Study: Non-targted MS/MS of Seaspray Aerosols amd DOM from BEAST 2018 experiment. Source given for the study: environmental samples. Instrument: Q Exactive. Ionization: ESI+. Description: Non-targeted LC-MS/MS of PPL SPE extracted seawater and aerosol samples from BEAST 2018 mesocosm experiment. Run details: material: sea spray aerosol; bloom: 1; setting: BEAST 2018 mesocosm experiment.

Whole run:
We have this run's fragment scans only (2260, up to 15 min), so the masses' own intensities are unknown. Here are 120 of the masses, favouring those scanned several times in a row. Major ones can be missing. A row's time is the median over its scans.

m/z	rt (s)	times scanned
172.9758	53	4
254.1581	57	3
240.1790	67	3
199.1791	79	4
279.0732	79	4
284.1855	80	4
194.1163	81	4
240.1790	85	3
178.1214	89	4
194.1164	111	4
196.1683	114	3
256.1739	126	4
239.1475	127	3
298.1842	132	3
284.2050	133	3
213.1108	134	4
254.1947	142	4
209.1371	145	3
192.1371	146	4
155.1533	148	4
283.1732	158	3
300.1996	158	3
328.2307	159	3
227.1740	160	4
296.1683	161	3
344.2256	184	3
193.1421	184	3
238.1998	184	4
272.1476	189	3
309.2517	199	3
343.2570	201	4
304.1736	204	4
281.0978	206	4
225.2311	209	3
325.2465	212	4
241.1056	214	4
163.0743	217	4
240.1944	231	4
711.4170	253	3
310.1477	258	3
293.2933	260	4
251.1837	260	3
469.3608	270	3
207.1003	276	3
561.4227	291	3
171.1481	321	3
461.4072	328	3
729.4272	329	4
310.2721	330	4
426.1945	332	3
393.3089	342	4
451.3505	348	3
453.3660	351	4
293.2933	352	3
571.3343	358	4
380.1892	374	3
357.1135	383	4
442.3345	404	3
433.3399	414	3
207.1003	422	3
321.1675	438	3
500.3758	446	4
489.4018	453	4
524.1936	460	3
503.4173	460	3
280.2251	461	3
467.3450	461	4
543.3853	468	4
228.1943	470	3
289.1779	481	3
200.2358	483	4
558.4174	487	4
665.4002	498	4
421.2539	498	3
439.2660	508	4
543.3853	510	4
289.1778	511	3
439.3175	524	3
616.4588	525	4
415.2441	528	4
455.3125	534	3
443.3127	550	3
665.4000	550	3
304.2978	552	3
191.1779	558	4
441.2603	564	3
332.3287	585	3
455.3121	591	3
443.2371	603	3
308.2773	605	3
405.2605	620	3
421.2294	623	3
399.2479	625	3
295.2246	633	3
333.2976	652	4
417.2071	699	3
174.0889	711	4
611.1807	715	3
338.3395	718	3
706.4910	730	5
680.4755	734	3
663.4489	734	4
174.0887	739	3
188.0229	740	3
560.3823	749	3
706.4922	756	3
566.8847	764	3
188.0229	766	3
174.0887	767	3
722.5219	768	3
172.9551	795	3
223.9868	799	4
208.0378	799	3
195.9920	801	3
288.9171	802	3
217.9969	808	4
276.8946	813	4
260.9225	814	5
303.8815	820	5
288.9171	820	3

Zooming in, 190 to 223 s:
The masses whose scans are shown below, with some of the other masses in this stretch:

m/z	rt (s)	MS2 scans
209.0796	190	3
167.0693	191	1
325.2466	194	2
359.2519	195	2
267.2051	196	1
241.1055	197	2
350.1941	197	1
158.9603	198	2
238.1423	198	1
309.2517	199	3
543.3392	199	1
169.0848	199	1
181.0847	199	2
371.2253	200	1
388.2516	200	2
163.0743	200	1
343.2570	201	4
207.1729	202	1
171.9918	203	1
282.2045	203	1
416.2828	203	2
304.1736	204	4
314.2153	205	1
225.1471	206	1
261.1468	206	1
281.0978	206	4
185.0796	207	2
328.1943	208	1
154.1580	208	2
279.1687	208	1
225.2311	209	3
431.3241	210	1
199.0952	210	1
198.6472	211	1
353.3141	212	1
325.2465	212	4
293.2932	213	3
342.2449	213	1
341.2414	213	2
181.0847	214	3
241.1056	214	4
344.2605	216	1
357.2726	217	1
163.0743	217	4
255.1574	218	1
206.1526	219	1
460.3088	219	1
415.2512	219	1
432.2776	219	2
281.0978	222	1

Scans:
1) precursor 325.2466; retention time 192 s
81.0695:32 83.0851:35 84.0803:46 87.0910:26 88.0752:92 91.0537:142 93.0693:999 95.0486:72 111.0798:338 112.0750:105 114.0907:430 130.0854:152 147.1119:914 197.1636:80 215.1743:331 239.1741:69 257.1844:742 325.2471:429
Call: Composition C18H33N2O3+; not identified further.
Annotated peaks:
  84.0803 C5H10N+
  88.0752 C4H10NO+
  91.0537 C7H7+
  93.0693 C7H9+
  95.0486 C6H7O+
  111.0798 C7H11O+
  112.0750 C6H10NO+
  114.0907 C6H12NO+
  130.0854 C6H12NO2+ (loss of C12H21NO)
  147.1119 C6H15N2O2+ (loss of C12H18O)
  197.1636 C11H21N2O+ (loss of C7H12O2)
  215.1743 C11H23N2O2+ (loss of C7H10O)
  239.1741 C13H23N2O2+ (loss of C5H10O)
  257.1844 C13H25N2O3+ (loss of C5H8)
  325.2471 C18H33N2O3+ precursor

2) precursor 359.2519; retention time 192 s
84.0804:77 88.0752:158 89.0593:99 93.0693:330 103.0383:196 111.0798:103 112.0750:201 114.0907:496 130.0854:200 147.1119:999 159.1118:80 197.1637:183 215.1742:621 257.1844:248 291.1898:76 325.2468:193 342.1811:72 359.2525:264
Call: Ion formula probably C18H35N2O5+.
Annotated peaks:
  84.0804 C5H10N+
  88.0752 C4H10NO+
  93.0693 C7H9+
  103.0383 C4H7O3+
  111.0798 C7H11O+
  112.0750 C6H10NO+
  114.0907 C6H12NO+
  130.0854 C6H12NO2+
  147.1119 C6H15N2O2+
  159.1118 C7H15N2O2+
  197.1637 C11H21N2O+ (loss of C7H14O4)
  215.1742 C11H23N2O2+ (loss of C7H12O3)
  257.1844 C13H25N2O3+ (loss of C5H10O2)
  291.1898 C13H27N2O5+ (loss of C5H8)
  359.2525 C18H35N2O5+ precursor

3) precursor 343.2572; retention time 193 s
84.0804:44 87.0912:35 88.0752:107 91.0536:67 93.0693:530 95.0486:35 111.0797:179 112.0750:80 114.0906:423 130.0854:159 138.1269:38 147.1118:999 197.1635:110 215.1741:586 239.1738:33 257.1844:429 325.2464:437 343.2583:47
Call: Likely formula C18H34N2O4 ([M+H]+, ion C18H35N2O4+).
Annotated peaks:
  84.0804 C5H10N+
  88.0752 C4H10NO+
  91.0536 C7H7+
  93.0693 C7H9+
  111.0797 C7H11O+
  112.0750 C6H10NO+
  114.0906 C6H12NO+
  130.0854 C6H12NO2+
  147.1118 C6H15N2O2+ (loss of C12H20O2)
  197.1635 C11H21N2O+ (loss of C7H14O3)
  215.1741 C11H23N2O2+ (loss of C7H12O2)
  257.1844 C13H25N2O3+ (loss of C5H10O)
  325.2464 C18H33N2O3+ (loss of H2O)
  343.2583 C18H35N2O4+ precursor

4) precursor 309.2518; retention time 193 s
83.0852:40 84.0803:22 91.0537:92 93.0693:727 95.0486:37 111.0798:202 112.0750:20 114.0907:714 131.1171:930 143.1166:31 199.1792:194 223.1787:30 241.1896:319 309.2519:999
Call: Composition C18H33N2O2+; not identified further.
Annotated peaks:
  83.0852 C6H11+
  91.0537 C7H7+
  93.0693 C7H9+
  111.0798 C7H11O+ (loss of C11H22N2O)
  114.0907 C6H12NO+ (loss of C12H21NO)
  131.1171 C6H15N2O+ (loss of C12H18O)
  199.1792 C11H23N2O+ (loss of C7H10O)
  241.1896 C13H25N2O2+ (loss of C5H8)
  309.2519 C18H33N2O2+ precursor

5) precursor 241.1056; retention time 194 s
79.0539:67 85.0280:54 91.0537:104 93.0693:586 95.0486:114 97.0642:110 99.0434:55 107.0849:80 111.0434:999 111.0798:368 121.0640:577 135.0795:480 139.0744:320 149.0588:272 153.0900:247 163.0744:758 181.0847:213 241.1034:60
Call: Composition C12H17O5+; not identified further.
Annotated peaks:
  79.0539 C6H7+ (loss of C6H10O5)
  85.0280 C4H5O2+ (loss of C8H12O3)
  91.0537 C7H7+ (loss of C5H10O5)
  93.0693 C7H9+ (loss of C5H8O5)
  95.0486 C6H7O+ (loss of C6H10O4)
  97.0642 C6H9O+ (loss of C6H8O4)
  99.0434 C5H7O2+ (loss of C7H10O3)
  107.0849 C8H11+ (loss of C4H6O5)
  111.0434 C6H7O2+ (loss of C6H10O3)
  111.0798 C7H11O+ (loss of C5H6O4)
  121.0640 C8H9O+ (loss of C4H8O4)
  135.0795 C9H11O+ (loss of C3H6O4)
  139.0744 C8H11O2+ (loss of C4H6O3)
  149.0588 C9H9O2+ (loss of C3H8O3)
  153.0900 C9H13O2+ (loss of C3H4O3)
  163.0744 C10H11O2+ (loss of C2H6O3)
  181.0847 C10H13O3+ (loss of C2H4O2)
  241.1034 C12H17O5+ precursor

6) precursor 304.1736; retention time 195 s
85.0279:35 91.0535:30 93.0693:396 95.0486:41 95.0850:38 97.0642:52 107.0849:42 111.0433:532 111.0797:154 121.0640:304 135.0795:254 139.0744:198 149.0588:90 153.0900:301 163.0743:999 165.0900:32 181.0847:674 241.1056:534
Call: Likely formula C14H22O6 ([M+NH4]+, ion C14H26NO6+).
Annotated peaks:
  93.0693 C7H9+
  95.0486 C6H7O+
  97.0642 C6H9O+
  107.0849 C8H11+ (loss of C6H15NO6)
  111.0433 C6H7O2+ (loss of C8H19NO4)
  111.0797 C7H11O+ (loss of C7H15NO5)
  121.0640 C8H9O+
  135.0795 C9H11O+
  139.0744 C8H11O2+ (loss of C6H15NO4)
  149.0588 C9H9O2+
  153.0900 C9H13O2+ (loss of C5H13NO4)
  163.0743 C10H11O2+
  241.1056 C12H17O5+

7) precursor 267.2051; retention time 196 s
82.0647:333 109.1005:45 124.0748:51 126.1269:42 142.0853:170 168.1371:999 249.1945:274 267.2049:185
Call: Likely formula C15H26N2O2 ([M+H]+, ion C15H27N2O2+).
Annotated peaks:
  82.0647 C5H8N+ (loss of C10H19NO2)
  109.1005 C8H13+ (loss of C7H14N2O2)
  124.0748 C7H10NO+ (loss of C8H17NO)
  126.1269 C8H16N+ (loss of C7H11NO2)
  142.0853 C7H12NO2+ (loss of C8H15N)
  168.1371 C10H18NO+ (loss of C5H9NO)
  249.1945 C15H25N2O+ (loss of H2O)
  267.2049 C15H27N2O2+ precursor

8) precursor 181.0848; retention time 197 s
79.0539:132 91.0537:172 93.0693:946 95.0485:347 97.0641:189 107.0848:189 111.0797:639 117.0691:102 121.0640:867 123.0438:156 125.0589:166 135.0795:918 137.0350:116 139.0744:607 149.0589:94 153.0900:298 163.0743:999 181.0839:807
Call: Composition C10H13O3+; not identified further.
Annotated peaks:
  79.0539 C6H7+ (loss of C4H6O3)
  91.0537 C7H7+ (loss of C3H6O3)
  93.0693 C7H9+ (loss of C3H4O3)
  95.0485 C6H7O+ (loss of C4H6O2)
  97.0641 C6H9O+ (loss of C4H4O2)
  107.0848 C8H11+ (loss of C2H2O3)
  111.0797 C7H11O+ (loss of C3H2O2)
  117.0691 C9H9+ (loss of CH2O2 + H2O)
  121.0640 C8H9O+ (loss of C2H4O2)
  123.0438 C7H7O2+ (loss of C3H6O)
  125.0589 C7H9O2+ (loss of C3H4O)
  135.0795 C9H11O+ (loss of CH2O2)
  139.0744 C8H11O2+ (loss of C2H2O)
  149.0589 C9H9O2+ (loss of CH4O)
  153.0900 C9H13O2+ (loss of CO)
  163.0743 C10H11O2+ (loss of H2O)
  181.0839 C10H13O3+ precursor

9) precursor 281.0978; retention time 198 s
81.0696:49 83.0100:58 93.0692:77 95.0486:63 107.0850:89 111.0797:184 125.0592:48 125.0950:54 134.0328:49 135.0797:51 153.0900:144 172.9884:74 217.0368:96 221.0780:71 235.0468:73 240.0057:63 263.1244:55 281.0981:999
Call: Likely formula C12H18O6 ([M+Na]+, ion C12H18NaO6+).
Annotated peaks:
  81.0696 C6H9+
  83.0100 C2H4NaO2+ (loss of C10H14O4)
  93.0692 C7H9+ (loss of C5H9NaO6)
  95.0486 C6H7O+ (loss of C6H11NaO5)
  107.0850 C8H11+ (loss of C4H7NaO6)
  111.0797 C7H11O+ (loss of C5H7NaO5)
  125.0592 C7H9O2+ (loss of C5H9NaO4)
  125.0950 C8H13O+ (loss of C4H5NaO5)
  135.0797 C9H11O+ (loss of C3H7NaO5)
  153.0900 C9H13O2+ (loss of C3H5NaO4)
  281.0981 C12H18NaO6+ precursor

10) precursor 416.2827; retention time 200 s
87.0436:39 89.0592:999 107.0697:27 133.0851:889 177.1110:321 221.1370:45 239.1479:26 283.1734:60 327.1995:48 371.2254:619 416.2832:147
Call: Likely formula C18H38O9 ([M+NH4]+, ion C18H42NO9+). Likely class: Organooxygen compounds.
Annotated peaks:
  89.0592 C4H9O2+
  133.0851 C6H13O3+
  177.1110 C8H17O4+
  221.1370 C10H21O5+
  283.1734 C12H27O7+ (loss of C6H15NO2)
  327.1995 C14H31O8+ (loss of C4H11NO)
  371.2254 C16H35O9+ (loss of C2H7N)
  416.2832 C18H42NO9+ precursor
Possible structures for C18H38O9 [M+NH4]+ (probability):
  3,6,9,12,15,18,21,24-octaoxahexacosan-1-ol, CCOCCOCCOCCOCCOCCOCCOCCOCCO, p=41%
  none of these, p=59%

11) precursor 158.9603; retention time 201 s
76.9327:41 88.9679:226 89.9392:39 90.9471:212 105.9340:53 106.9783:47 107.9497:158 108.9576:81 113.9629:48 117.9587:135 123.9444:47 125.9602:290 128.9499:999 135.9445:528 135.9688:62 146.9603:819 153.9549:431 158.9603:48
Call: Likely inorganic or metal-containing ion.

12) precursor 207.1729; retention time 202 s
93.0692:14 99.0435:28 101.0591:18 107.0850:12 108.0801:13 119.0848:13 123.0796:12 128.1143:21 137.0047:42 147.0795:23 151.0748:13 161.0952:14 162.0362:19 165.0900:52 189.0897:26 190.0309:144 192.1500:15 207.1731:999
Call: Ion formula probably C14H23O+. The call may need more than this one scan.

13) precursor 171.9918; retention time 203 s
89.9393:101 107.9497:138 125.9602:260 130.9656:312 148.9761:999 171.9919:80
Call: Likely inorganic or metal-containing ion.

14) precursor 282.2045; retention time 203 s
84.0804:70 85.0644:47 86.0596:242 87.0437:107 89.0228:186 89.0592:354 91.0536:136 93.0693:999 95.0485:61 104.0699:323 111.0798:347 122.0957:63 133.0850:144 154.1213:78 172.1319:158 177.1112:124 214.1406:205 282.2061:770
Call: By mass alone: 172.1319 C9H18NO2+, 154.1213 C9H16NO+, 133.0850 C6H13O3+, 122.0957 C8H12N+, 111.0798 C7H11O+, 104.0699 C4H10NO2+, 95.0485 C6H7O+, 93.0693 C7H9+, 91.0536 C7H7+, 89.0592 C4H9O2+, 89.0228 C3H5O3+, 87.0437 C4H7O2+, 86.0596 C4H8NO+, 84.0804 C5H10N+. No confident formula. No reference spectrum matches.

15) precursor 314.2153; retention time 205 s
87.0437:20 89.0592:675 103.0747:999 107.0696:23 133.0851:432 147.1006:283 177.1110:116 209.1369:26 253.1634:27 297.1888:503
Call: [M+NH4]+ of C13H28O7, probably hexaethylene glycol monomethyl ether, COCCOCCOCCOCCOCCOCCO. Likely class: Organooxygen compounds.
Annotated peaks:
  89.0592 C4H9O2+
  103.0747 C5H11O2+ from *CCOCCOC
  133.0851 C6H13O3+
  147.1006 C7H15O3+ from *CCOCCOCCOC
  297.1888 C13H29O7+ (loss of NH3)
Possible structures for C13H28O7 [M+NH4]+ (probability):
  hexaethylene glycol monomethyl ether, COCCOCCOCCOCCOCCOCCO, p=80%
  none of these, p=20%

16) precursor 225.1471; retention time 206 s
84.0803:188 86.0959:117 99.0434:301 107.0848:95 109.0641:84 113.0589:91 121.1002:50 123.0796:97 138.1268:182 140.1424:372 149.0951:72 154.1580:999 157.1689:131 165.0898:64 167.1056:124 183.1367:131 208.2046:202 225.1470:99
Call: Losses from the precursor: C2H2O to 183.1367. By mass alone: 167.1056 C10H15O2+, 165.0898 C10H13O2+, 149.0951 C10H13O+, 123.0796 C8H11O+, 113.0589 C6H9O2+, 109.0641 C7H9O+, 107.0848 C8H11+, 99.0434 C5H7O2+, 86.0959 C5H12N+. No confident formula. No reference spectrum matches.

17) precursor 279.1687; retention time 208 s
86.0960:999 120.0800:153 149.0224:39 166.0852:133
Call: [M+H]+ of C15H22N2O3; a weak lead is H-Leu-Phe-OH, CC(C)CC(N)C(=O)NC(Cc1ccccc1)C(=O)O or something close to it. Likely class: Carboxylic acids and derivatives.
Annotated peaks:
  86.0960 C5H12N+ (loss of C10H11NO3)
  120.0800 C8H10N+ (loss of C7H13NO3)
  166.0852 C9H12NO2+ (loss of C6H11NO)

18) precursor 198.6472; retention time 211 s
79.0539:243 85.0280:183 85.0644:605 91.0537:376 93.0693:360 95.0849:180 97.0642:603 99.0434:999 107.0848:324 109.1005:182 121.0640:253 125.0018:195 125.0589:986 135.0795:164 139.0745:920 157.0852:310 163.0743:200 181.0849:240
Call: No confident formula. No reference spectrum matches.

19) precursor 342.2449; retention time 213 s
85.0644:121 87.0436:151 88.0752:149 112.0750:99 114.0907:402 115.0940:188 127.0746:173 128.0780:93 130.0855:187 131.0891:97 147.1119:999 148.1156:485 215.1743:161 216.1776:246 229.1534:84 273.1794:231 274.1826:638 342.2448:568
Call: Losses from the precursor: C5H8 to 274.1826. By mass alone: 147.1119 C6H15N2O2+, 130.0855 C6H12NO2+, 127.0746 C7H11O2+, 114.0907 C6H12NO+, 112.0750 C6H10NO+, 88.0752 C4H10NO+, 87.0436 C4H7O2+, 85.0644 C5H9O+. No confident formula. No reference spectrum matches.

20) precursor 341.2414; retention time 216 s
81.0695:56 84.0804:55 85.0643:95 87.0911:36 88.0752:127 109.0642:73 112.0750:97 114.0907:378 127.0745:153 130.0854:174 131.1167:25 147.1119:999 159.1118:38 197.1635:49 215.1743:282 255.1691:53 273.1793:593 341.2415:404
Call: Likely formula C18H32N2O4 ([M+H]+, ion C18H33N2O4+).
Annotated peaks:
  81.0695 C6H9+
  84.0804 C5H10N+
  85.0643 C5H9O+
  88.0752 C4H10NO+
  109.0642 C7H9O+
  112.0750 C6H10NO+
  114.0907 C6H12NO+
  127.0745 C7H11O2+
  130.0854 C6H12NO2+
  147.1119 C6H15N2O2+ (loss of C12H18O2)
  197.1635 C11H21N2O+ (loss of C7H12O3)
  215.1743 C11H23N2O2+ (loss of C7H10O2)
  255.1691 C13H23N2O3+ (loss of C5H10O)
  273.1793 C13H25N2O4+ (loss of C5H8)
  341.2415 C18H33N2O4+ precursor

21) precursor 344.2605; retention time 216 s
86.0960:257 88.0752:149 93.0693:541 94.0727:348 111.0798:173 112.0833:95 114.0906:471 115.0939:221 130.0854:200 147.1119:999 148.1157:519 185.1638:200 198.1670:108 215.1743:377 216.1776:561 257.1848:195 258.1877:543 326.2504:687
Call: Losses from the precursor: H2O to 326.2504. By mass alone: 147.1119 C6H15N2O2+, 130.0854 C6H12NO2+, 114.0906 C6H12NO+, 111.0798 C7H11O+, 93.0693 C7H9+, 88.0752 C4H10NO+, 86.0960 C5H12N+. No confident formula. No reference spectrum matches.

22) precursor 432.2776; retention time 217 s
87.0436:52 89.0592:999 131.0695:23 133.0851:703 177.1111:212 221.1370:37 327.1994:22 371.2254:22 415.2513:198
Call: [M+NH4]+ of C18H38O10, probably Nonaethylene glycol, OCCOCCOCCOCCOCCOCCOCCOCCOCCO. Likely class: Organooxygen compounds.
Annotated peaks:
  87.0436 C4H7O2+
  89.0592 C4H9O2+ from *CCOCCO
  133.0851 C6H13O3+ from *CCOCCOCCO
  177.1111 C8H17O4+ from *CCOCCOCCOCCO
  415.2513 C18H39O10+ (loss of NH3)
Possible structures for C18H38O10 [M+NH4]+ (probability):
  Nonaethylene glycol, OCCOCCOCCOCCOCCOCCOCCOCCOCCO, p=88%
  none of these, p=12%

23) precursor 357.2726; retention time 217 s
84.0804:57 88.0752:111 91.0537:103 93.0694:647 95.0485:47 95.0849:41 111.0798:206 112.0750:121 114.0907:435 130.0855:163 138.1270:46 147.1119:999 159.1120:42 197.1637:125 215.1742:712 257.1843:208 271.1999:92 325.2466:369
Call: Likely formula C19H36N2O4 ([M+H]+, ion C19H37N2O4+).
Annotated peaks:
  84.0804 C5H10N+
  88.0752 C4H10NO+
  91.0537 C7H7+
  93.0694 C7H9+
  95.0485 C6H7O+
  95.0849 C7H11+
  111.0798 C7H11O+
  112.0750 C6H10NO+
  114.0907 C6H12NO+
  130.0855 C6H12NO2+
  138.1270 C9H16N+
  147.1119 C6H15N2O2+
  159.1120 C7H15N2O2+ (loss of C12H22O2)
  197.1637 C11H21N2O+ (loss of C8H16O3)
  215.1742 C11H23N2O2+ (loss of C8H14O2)
  257.1843 C13H25N2O3+ (loss of C6H12O)
  271.1999 C14H27N2O3+ (loss of C5H10O)
  325.2466 C18H33N2O3+ (loss of CH4O)

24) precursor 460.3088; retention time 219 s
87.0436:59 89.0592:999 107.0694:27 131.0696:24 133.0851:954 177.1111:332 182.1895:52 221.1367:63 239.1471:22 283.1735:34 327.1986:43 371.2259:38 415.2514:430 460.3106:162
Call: Tentatively PEG-10EO, CCOCCOCCOCCOCCOCCOCCOCCOCCOCCO (C20H42O10, [M+NH4]+). Likely class: Organooxygen compounds.
Annotated peaks:
  87.0436 C4H7O2+
  89.0592 C4H9O2+
  133.0851 C6H13O3+
  177.1111 C8H17O4+
  182.1895 C12H24N+
  221.1367 C10H21O5+
  327.1986 C14H31O8+ (loss of C6H15NO2)
  415.2514 C18H39O10+ (loss of C2H7N)
  460.3106 C20H46NO10+ precursor
Possible structures for C20H42O10 [M+NH4]+ (probability):
  PEG-10EO, CCOCCOCCOCCOCCOCCOCCOCCOCCOCCO, p=55%
  none of these, p=45%

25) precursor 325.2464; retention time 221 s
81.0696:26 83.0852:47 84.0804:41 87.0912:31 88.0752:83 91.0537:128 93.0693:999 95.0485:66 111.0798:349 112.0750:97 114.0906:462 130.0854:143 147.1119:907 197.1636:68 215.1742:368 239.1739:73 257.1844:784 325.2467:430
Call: Likely formula C18H32N2O3 ([M+H]+, ion C18H33N2O3+).
Annotated peaks:
  83.0852 C6H11+
  84.0804 C5H10N+
  88.0752 C4H10NO+
  91.0537 C7H7+
  93.0693 C7H9+
  95.0485 C6H7O+
  111.0798 C7H11O+
  112.0750 C6H10NO+
  114.0906 C6H12NO+
  130.0854 C6H12NO2+ (loss of C12H21NO)
  147.1119 C6H15N2O2+ (loss of C12H18O)
  197.1636 C11H21N2O+ (loss of C7H12O2)
  215.1742 C11H23N2O2+ (loss of C7H10O)
  239.1739 C13H23N2O2+ (loss of C5H10O)
  257.1844 C13H25N2O3+ (loss of C5H8)
  325.2467 C18H33N2O3+ precursor

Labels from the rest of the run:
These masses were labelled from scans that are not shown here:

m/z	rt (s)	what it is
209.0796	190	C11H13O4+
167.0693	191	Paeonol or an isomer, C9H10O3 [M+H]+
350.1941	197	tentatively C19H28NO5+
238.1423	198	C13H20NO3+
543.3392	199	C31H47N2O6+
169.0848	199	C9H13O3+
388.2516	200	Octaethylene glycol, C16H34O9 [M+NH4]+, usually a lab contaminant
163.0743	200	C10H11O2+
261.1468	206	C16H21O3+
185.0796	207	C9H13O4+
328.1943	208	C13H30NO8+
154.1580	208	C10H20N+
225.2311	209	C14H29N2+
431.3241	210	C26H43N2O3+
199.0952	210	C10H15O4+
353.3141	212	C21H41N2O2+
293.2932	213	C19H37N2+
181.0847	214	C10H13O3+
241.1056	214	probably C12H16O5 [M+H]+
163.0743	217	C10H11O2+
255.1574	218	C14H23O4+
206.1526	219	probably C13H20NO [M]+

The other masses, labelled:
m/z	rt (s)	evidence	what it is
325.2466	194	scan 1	C18H33N2O3+
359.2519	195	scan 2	tentatively C18H35N2O5+
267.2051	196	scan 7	probably C15H26N2O2 [M+H]+
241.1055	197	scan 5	C12H17O5+
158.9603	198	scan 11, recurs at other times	probably an inorganic or metal-containing ion (perhaps background, or a peak's tail)
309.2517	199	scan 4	C18H33N2O2+
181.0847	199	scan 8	C10H13O3+
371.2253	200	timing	probably [M+H]+ of the molecule that gives 388.2516 (Octaethylene glycol), usually a lab contaminant
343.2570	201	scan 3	probably C18H34N2O4 [M+H]+
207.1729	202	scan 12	tentatively C14H23O+
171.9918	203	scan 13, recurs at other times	probably an inorganic or metal-containing ion (perhaps background, or a peak's tail)
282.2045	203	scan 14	not assigned
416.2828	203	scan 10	probably C18H38O9 [M+NH4]+, in a PEG-type series, so probably a contaminant
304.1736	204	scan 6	probably C14H22O6 [M+NH4]+
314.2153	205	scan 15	likely hexaethylene glycol monomethyl ether, C13H28O7 [M+NH4]+, usually a lab contaminant
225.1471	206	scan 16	not assigned
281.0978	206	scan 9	probably C12H18O6 [M+Na]+
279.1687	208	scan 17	tentatively H-Leu-Phe-OH or an isomer, C15H22N2O3 [M+H]+
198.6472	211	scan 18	not assigned
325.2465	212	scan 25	probably C18H32N2O3 [M+H]+
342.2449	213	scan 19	not assigned
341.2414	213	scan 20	probably C18H32N2O4 [M+H]+
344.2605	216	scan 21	not assigned
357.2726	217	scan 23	probably C19H36N2O4 [M+H]+
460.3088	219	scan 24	tentatively PEG-10EO, C20H42O10 [M+NH4]+, usually a lab contaminant
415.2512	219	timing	probably [M+H]+ of the molecule that gives 432.2776 (likely Nonaethylene glycol), usually a lab contaminant
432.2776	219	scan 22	likely Nonaethylene glycol, C18H38O10 [M+NH4]+, usually a lab contaminant
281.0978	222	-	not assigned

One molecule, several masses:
- At 200 s, 2 masses probably come from one molecule, Octaethylene glycol (C16H34O9), usually a lab contaminant: 388.2516 [M+NH4]+ and 371.2253 [M+H]+.
- At 219 s, 2 masses probably come from one molecule, likely Nonaethylene glycol (C18H38O10), usually a lab contaminant: 432.2776 [M+NH4]+ and 415.2512 [M+H]+.